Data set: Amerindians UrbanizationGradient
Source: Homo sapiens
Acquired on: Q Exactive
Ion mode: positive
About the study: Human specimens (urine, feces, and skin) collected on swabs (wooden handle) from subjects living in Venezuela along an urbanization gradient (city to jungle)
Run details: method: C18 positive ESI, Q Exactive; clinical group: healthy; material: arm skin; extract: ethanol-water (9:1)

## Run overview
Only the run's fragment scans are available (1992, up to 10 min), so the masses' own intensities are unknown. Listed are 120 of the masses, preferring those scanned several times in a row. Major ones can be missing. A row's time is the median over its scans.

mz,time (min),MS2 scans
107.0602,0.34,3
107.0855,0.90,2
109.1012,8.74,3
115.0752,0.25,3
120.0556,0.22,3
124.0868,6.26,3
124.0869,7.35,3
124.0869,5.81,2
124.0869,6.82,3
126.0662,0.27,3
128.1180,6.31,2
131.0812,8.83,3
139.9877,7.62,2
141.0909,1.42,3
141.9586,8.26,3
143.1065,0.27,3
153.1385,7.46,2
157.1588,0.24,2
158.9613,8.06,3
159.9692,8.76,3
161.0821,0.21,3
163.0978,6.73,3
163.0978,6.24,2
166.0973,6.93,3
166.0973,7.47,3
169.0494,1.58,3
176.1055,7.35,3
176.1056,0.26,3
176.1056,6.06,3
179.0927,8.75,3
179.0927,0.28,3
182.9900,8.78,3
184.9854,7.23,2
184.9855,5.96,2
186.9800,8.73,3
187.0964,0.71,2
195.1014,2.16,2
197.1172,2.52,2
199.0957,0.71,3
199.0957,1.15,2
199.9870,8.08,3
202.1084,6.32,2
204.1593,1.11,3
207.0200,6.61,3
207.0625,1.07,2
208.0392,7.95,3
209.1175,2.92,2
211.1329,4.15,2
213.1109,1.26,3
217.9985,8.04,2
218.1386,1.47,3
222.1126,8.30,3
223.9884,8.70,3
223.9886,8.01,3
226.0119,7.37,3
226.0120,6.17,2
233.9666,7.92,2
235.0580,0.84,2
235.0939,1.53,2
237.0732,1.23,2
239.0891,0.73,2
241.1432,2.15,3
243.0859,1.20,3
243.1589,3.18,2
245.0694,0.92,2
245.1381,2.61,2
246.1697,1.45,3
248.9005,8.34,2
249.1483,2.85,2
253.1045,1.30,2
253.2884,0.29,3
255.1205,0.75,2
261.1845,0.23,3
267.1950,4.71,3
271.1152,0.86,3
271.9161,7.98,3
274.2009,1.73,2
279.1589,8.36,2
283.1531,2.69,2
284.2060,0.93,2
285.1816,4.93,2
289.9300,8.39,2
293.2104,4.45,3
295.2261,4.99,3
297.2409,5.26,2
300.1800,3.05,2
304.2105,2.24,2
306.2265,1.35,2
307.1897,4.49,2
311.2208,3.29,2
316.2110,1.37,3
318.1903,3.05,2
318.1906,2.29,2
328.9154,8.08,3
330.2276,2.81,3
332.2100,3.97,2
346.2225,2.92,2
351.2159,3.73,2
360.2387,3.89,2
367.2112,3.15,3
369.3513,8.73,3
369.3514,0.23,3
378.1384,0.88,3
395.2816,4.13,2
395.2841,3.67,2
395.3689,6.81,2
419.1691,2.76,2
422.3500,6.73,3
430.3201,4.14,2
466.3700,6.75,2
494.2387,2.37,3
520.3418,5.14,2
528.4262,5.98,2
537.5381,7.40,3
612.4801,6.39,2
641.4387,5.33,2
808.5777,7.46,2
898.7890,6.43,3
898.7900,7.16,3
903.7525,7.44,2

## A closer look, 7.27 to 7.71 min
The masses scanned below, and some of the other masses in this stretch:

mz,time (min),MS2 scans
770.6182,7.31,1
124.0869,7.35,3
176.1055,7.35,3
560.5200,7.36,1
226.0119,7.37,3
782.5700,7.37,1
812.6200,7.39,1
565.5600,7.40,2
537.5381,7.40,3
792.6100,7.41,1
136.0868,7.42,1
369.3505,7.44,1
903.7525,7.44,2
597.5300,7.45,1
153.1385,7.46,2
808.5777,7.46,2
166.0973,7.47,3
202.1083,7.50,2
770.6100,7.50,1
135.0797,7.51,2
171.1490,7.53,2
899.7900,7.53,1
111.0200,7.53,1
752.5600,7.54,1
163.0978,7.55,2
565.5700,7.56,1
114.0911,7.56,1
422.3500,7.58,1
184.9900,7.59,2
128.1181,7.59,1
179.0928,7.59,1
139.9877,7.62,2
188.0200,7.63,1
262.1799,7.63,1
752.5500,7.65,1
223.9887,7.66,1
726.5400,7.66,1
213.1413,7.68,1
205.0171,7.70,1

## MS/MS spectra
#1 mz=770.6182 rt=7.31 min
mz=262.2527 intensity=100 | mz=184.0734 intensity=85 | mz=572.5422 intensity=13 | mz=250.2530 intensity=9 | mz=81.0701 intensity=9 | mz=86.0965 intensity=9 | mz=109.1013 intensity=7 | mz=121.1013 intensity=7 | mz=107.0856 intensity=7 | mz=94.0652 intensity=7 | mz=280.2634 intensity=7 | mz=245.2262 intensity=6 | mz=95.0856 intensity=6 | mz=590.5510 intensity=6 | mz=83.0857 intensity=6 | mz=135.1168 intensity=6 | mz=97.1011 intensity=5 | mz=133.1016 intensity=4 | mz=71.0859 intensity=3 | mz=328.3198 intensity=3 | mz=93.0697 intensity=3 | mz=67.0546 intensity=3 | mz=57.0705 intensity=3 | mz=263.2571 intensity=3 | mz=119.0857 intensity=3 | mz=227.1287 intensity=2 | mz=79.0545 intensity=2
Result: Fragments with one fitting formula: 135.1168 C10H15+, 109.1013 C8H13+, 107.0856 C8H11+, 97.1011 C7H13+, 95.0856 C7H11+, 94.0652 C6H8N+, 86.0965 C5H12N+, 83.0857 C6H11+, 81.0701 C6H9+. No formula scored well. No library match.

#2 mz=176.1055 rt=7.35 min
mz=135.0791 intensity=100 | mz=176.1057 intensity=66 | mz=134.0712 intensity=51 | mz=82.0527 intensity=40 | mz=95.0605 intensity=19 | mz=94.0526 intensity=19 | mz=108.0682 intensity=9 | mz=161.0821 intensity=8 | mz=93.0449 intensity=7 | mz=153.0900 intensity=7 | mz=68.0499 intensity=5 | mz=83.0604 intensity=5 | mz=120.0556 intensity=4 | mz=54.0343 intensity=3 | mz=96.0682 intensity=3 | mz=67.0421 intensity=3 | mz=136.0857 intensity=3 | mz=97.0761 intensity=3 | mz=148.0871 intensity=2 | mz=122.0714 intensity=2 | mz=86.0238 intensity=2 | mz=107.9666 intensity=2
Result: Fragments with one fitting formula: 68.0499 C4H6N+. No formula scored well. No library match.

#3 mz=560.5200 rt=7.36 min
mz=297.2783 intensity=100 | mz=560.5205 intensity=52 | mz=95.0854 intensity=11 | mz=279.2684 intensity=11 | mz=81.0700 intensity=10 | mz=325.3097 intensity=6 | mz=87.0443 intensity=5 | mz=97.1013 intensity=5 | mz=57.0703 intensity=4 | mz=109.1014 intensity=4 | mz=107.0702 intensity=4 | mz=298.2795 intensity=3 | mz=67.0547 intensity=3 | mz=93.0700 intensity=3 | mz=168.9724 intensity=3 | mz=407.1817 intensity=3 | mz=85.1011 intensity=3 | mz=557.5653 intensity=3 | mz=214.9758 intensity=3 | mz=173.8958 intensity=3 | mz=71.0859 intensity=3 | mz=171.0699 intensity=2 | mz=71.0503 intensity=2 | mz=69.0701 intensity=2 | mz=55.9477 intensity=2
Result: Fragments with one fitting formula: 95.0854 C7H11+, 87.0443 C4H7O2+, 81.0700 C6H9+. No formula scored well. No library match.

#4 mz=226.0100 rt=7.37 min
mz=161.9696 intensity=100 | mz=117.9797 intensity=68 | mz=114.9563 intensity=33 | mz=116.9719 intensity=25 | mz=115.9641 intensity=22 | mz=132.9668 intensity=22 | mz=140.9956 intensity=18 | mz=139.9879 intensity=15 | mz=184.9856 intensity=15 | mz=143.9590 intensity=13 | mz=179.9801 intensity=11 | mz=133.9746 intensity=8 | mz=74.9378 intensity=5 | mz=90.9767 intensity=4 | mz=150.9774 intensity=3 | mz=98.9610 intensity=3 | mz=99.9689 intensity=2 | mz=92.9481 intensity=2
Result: Reads as inorganic or metal-containing ion.

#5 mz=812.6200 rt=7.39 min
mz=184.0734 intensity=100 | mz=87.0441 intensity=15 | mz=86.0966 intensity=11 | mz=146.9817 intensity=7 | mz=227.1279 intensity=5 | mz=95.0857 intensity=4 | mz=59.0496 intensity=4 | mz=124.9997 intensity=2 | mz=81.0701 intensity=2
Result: [M+H]+ of PC 38:3, C46H86NO8P.
Fragment ions:
  227.1279 C12H19O4+
  184.0734 C5H15NO4P+
  95.0857 C7H11+
  87.0441 C4H7O2+
  86.0966 C5H12N+
  59.0496 C3H7O+

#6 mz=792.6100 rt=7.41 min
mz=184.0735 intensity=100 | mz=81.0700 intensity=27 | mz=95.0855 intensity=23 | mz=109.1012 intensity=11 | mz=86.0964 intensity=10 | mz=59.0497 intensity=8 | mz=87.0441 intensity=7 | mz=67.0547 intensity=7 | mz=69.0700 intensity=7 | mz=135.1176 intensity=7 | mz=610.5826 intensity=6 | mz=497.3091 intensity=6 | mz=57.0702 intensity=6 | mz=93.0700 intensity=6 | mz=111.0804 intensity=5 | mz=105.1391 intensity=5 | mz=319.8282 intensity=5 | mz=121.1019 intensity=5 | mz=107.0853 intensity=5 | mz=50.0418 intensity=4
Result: Tentative composition C43H87NO9P+.
Fragment ions:
  184.0735 C5H15NO4P+
  135.1176 C10H15+
  111.0804 C7H11O+
  109.1012 C8H13+
  107.0853 C8H11+
  95.0855 C7H11+
  93.0700 C7H9+
  87.0441 C4H7O2+
  86.0964 C5H12N+
  81.0700 C6H9+
  69.0700 C5H9+
  67.0547 C5H7+
  59.0497 C3H7O+
  57.0702 C4H9+

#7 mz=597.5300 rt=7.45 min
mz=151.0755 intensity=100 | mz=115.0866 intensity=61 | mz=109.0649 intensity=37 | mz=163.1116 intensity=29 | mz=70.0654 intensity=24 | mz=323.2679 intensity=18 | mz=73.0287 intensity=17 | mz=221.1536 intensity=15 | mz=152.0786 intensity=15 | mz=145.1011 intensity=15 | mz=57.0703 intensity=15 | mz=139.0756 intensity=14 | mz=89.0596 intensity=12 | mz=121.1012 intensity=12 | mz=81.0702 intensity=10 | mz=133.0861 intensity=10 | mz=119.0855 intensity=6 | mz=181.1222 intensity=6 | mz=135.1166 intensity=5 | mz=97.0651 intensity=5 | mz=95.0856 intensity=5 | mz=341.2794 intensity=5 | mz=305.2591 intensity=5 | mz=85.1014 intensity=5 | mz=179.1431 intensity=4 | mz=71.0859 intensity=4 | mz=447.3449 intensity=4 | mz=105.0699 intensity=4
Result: Fragments with one fitting formula: 145.1011 C11H13+, 135.1166 C10H15+, 119.0855 C9H11+, 115.0866 C5H11N2O+, 97.0651 C6H9O+, 95.0856 C7H11+, 89.0596 C4H9O2+, 85.1014 C6H13+, 81.0702 C6H9+, 73.0287 C3H5O2+, 70.0654 C4H8N+, 57.0703 C4H9+. Tentative formulas, best first: C34H69N4O4+, score 0.12. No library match.

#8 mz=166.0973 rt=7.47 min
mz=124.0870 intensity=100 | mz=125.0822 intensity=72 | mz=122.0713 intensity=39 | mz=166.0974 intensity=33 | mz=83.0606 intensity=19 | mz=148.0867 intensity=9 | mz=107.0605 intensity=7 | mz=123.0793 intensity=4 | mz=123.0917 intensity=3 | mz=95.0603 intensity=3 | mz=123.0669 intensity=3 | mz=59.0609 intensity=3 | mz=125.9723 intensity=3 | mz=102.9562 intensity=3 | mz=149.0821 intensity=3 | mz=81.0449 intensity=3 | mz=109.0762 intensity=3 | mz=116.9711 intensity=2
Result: Likely formula C8H11N3O ([M+H]+, ion C8H12N3O+).
Fragment ions:
  166.0974 C8H12N3O+ (precursor)
  148.0867 C8H10N3+
  124.0870 C6H10N3+
  122.0713 C6H8N3+
  107.0605 C6H7N2+
  83.0606 C4H7N2+
Structure candidates for C8H11N3O [M+H]+, most likely first:
  N-[(2-methylpyrimidin-4-yl)methyl]acetamide, CC(=O)NCc1ccnc(C)n1, p=5%
  CC(=O)Cc1cnc(C)nc1N (in silico), p=5%
  Cc1ncc(CCC=O)c(N)n1 (in silico), p=3%
  none of these, p=87%

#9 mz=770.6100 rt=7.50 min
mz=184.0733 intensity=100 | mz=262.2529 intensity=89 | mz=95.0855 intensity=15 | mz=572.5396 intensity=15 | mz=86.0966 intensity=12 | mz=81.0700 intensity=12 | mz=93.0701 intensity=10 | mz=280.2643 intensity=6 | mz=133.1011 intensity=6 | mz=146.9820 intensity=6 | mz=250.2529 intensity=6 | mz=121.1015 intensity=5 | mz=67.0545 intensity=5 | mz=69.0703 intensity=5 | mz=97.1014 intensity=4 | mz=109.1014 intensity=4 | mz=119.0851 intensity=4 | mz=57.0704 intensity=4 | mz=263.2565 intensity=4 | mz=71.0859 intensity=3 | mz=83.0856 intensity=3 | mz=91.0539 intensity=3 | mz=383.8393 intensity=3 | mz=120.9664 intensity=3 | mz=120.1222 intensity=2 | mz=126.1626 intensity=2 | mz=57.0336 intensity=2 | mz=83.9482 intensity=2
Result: Fragments with one fitting formula: 95.0855 C7H11+, 93.0701 C7H9+, 86.0966 C5H12N+, 81.0700 C6H9+. No formula scored well. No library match.

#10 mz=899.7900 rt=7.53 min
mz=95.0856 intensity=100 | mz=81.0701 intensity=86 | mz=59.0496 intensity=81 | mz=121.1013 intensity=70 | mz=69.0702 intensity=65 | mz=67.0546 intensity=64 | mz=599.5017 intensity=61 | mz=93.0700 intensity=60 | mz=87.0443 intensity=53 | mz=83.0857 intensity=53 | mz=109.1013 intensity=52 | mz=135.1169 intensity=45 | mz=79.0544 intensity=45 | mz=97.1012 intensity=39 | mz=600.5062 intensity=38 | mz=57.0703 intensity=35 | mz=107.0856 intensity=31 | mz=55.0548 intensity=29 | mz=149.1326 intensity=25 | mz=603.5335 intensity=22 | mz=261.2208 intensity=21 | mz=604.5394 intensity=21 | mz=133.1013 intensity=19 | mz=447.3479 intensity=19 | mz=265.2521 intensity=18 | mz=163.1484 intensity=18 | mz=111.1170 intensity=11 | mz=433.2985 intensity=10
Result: Tentative composition C57H104NO6+.

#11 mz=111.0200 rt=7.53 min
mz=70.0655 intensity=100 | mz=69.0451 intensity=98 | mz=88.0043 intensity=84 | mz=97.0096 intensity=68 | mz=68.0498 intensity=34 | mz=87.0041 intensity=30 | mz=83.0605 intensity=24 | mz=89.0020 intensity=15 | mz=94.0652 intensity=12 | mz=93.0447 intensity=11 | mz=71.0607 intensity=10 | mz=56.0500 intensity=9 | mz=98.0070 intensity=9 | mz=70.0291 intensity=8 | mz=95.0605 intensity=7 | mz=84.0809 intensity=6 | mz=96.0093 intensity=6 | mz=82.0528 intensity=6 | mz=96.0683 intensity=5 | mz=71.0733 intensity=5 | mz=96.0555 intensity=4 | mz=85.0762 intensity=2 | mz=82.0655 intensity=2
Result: No formula scored well. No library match.

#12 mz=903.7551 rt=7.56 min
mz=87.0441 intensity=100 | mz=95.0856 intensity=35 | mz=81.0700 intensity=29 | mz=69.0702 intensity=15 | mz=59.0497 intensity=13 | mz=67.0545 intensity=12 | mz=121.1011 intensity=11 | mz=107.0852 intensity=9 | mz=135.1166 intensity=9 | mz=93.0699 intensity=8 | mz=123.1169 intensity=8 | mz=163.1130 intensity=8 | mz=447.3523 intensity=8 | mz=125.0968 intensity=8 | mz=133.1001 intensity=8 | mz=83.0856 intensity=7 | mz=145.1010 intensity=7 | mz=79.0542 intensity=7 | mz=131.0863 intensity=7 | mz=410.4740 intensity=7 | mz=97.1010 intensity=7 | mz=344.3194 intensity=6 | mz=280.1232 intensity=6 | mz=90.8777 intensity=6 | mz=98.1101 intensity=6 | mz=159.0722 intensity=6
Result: Fragments with one fitting formula: 145.1010 C11H13+, 135.1166 C10H15+, 131.0863 C10H11+, 123.1169 C9H15+, 107.0852 C8H11+, 97.1010 C7H13+, 95.0856 C7H11+, 93.0699 C7H9+, 87.0441 C4H7O2+, 83.0856 C6H11+, 81.0700 C6H9+, 79.0542 C6H7+, 69.0702 C5H9+, 67.0545 C5H7+, 59.0497 C3H7O+. No formula scored well. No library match.

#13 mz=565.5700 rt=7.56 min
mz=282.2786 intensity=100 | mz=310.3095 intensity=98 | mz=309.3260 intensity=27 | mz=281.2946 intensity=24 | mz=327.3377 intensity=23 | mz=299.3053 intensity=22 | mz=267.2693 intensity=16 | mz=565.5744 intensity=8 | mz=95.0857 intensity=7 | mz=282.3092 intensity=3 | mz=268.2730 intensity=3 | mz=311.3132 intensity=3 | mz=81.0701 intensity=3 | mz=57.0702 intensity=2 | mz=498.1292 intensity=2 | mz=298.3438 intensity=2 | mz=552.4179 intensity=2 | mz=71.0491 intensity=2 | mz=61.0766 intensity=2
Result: [M+H]+ of C36H72N2O2; probably N-[2-(hexadecanoylamino)ethyl]octadecanamide, CCCCCCCCCCCCCCCCCC(=O)NCCNC(=O)CCCCCCCCCCCCCCC or a near isomer. Class: Fatty Acyls.
Fragment ions:
  327.3377 C20H43N2O+
  310.3095 C20H40NO+
  309.3260 C20H41N2+
  299.3053 C18H39N2O+
  282.2786 C18H36NO+
  281.2946 C18H37N2+
  267.2693 C18H35O+
  95.0857 C7H11+

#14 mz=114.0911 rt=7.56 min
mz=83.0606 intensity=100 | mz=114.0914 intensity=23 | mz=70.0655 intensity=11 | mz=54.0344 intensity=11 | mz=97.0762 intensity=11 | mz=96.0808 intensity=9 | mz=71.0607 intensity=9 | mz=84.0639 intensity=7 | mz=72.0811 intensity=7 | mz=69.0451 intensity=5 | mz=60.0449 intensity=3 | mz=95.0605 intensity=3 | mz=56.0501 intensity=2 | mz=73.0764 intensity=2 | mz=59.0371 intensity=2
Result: Likely formula C6H11NO ([M+H]+, ion C6H12NO+). Much of the strong signal is not assigned to this ion.

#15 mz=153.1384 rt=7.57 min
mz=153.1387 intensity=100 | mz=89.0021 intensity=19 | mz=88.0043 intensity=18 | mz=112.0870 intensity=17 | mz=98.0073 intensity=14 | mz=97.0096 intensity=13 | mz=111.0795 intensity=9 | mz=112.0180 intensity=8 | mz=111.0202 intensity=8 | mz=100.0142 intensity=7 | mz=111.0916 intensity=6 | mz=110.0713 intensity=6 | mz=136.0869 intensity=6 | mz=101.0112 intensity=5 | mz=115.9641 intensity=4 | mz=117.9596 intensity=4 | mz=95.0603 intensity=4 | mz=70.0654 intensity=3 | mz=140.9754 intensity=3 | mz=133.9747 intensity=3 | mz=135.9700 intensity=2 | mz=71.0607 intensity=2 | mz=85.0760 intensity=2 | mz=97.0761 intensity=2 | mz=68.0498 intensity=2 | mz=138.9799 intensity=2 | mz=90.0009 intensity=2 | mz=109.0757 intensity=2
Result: The ion is C9H17N2+. This scan alone may not settle the call.

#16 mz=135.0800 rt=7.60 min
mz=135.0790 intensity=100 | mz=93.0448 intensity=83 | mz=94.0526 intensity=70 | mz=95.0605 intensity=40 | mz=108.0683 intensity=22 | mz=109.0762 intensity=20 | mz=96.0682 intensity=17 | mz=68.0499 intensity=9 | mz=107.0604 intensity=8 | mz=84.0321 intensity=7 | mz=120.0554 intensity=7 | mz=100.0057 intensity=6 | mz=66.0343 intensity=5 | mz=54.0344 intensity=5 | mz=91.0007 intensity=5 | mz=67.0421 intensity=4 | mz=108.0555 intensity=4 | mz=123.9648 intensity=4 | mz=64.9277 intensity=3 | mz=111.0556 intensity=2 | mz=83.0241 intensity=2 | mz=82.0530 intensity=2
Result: Precursor loses HCN to 108.0683. Fragments with one fitting formula: 120.0554 C6H6N3+, 107.0604 C6H7N2+, 95.0605 C5H7N2+, 93.0448 C5H5N2+, 68.0499 C4H6N+, 66.0343 C4H4N+. No formula scored well. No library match.

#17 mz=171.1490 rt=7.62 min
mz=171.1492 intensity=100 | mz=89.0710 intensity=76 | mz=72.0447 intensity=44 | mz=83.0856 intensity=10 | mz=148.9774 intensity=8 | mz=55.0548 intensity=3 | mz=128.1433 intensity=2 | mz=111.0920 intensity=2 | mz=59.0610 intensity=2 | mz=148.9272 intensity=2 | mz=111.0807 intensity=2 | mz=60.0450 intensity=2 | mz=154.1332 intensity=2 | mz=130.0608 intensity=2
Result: Likely formula C9H18N2O ([M+H]+, ion C9H19N2O+).
Fragment ions:
  171.1492 C9H19N2O+ (precursor)
  89.0710 C3H9N2O+
  83.0856 C6H11+
  72.0447 C3H6NO+
Structure candidates for C9H18N2O [M+H]+, most likely first:
  3-Cyclohexyl-1,1-dimethylurea, CN(C)C(=O)NC1CCCCC1, p=28%
  none of these, p=72%

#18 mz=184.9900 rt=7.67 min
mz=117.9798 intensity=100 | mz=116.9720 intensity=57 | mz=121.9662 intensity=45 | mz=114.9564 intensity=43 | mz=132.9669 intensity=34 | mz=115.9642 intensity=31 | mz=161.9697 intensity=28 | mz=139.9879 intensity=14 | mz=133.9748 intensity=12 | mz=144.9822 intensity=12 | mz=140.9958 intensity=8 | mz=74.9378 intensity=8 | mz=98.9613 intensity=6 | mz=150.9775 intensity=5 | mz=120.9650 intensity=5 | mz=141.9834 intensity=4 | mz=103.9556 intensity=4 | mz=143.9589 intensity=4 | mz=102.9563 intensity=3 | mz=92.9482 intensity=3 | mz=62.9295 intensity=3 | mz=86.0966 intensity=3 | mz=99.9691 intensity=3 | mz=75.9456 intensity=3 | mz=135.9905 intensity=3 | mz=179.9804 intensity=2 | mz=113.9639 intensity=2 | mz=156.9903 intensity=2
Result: Reads as inorganic or metal-containing ion.

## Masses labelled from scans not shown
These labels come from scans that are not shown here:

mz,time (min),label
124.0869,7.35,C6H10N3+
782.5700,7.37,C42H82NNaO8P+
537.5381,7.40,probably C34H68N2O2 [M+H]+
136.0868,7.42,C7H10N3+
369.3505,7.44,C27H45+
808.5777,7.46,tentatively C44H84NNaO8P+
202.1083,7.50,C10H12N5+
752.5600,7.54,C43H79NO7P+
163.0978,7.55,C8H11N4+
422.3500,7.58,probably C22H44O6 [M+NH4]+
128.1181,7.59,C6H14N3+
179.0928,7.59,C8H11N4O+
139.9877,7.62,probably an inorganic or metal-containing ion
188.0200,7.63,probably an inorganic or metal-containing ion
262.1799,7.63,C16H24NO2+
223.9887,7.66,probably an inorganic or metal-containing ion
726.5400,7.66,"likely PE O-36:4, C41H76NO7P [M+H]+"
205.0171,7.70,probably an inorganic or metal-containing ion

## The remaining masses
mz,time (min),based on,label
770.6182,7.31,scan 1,no label
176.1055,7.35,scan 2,no label
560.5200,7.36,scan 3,no label
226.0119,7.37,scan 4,probably an inorganic or metal-containing ion
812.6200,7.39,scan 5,"PC 38:3, C46H86NO8P [M+H]+"
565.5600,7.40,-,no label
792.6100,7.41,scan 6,tentatively C43H87NO9P+
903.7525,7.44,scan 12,no label
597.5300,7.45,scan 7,no label
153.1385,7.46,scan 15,probably C9H17N2+
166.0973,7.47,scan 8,probably C8H11N3O [M+H]+
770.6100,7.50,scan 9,no label
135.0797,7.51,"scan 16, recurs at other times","no label (perhaps background, or a peak's tail)"
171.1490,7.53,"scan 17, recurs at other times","probably C9H18N2O [M+H]+ (perhaps background, or a peak's tail)"
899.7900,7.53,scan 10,perhaps an isotope peak of C57H104NO6+
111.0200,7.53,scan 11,no label
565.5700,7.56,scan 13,"likely N-[2-(hexadecanoylamino)ethyl]octadecanamide or an isomer, C36H72N2O2 [M+H]+, usually a lab contaminant"
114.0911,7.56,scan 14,probably C6H11NO [M+H]+ (the spectrum may be mixed)
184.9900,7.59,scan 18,probably an inorganic or metal-containing ion
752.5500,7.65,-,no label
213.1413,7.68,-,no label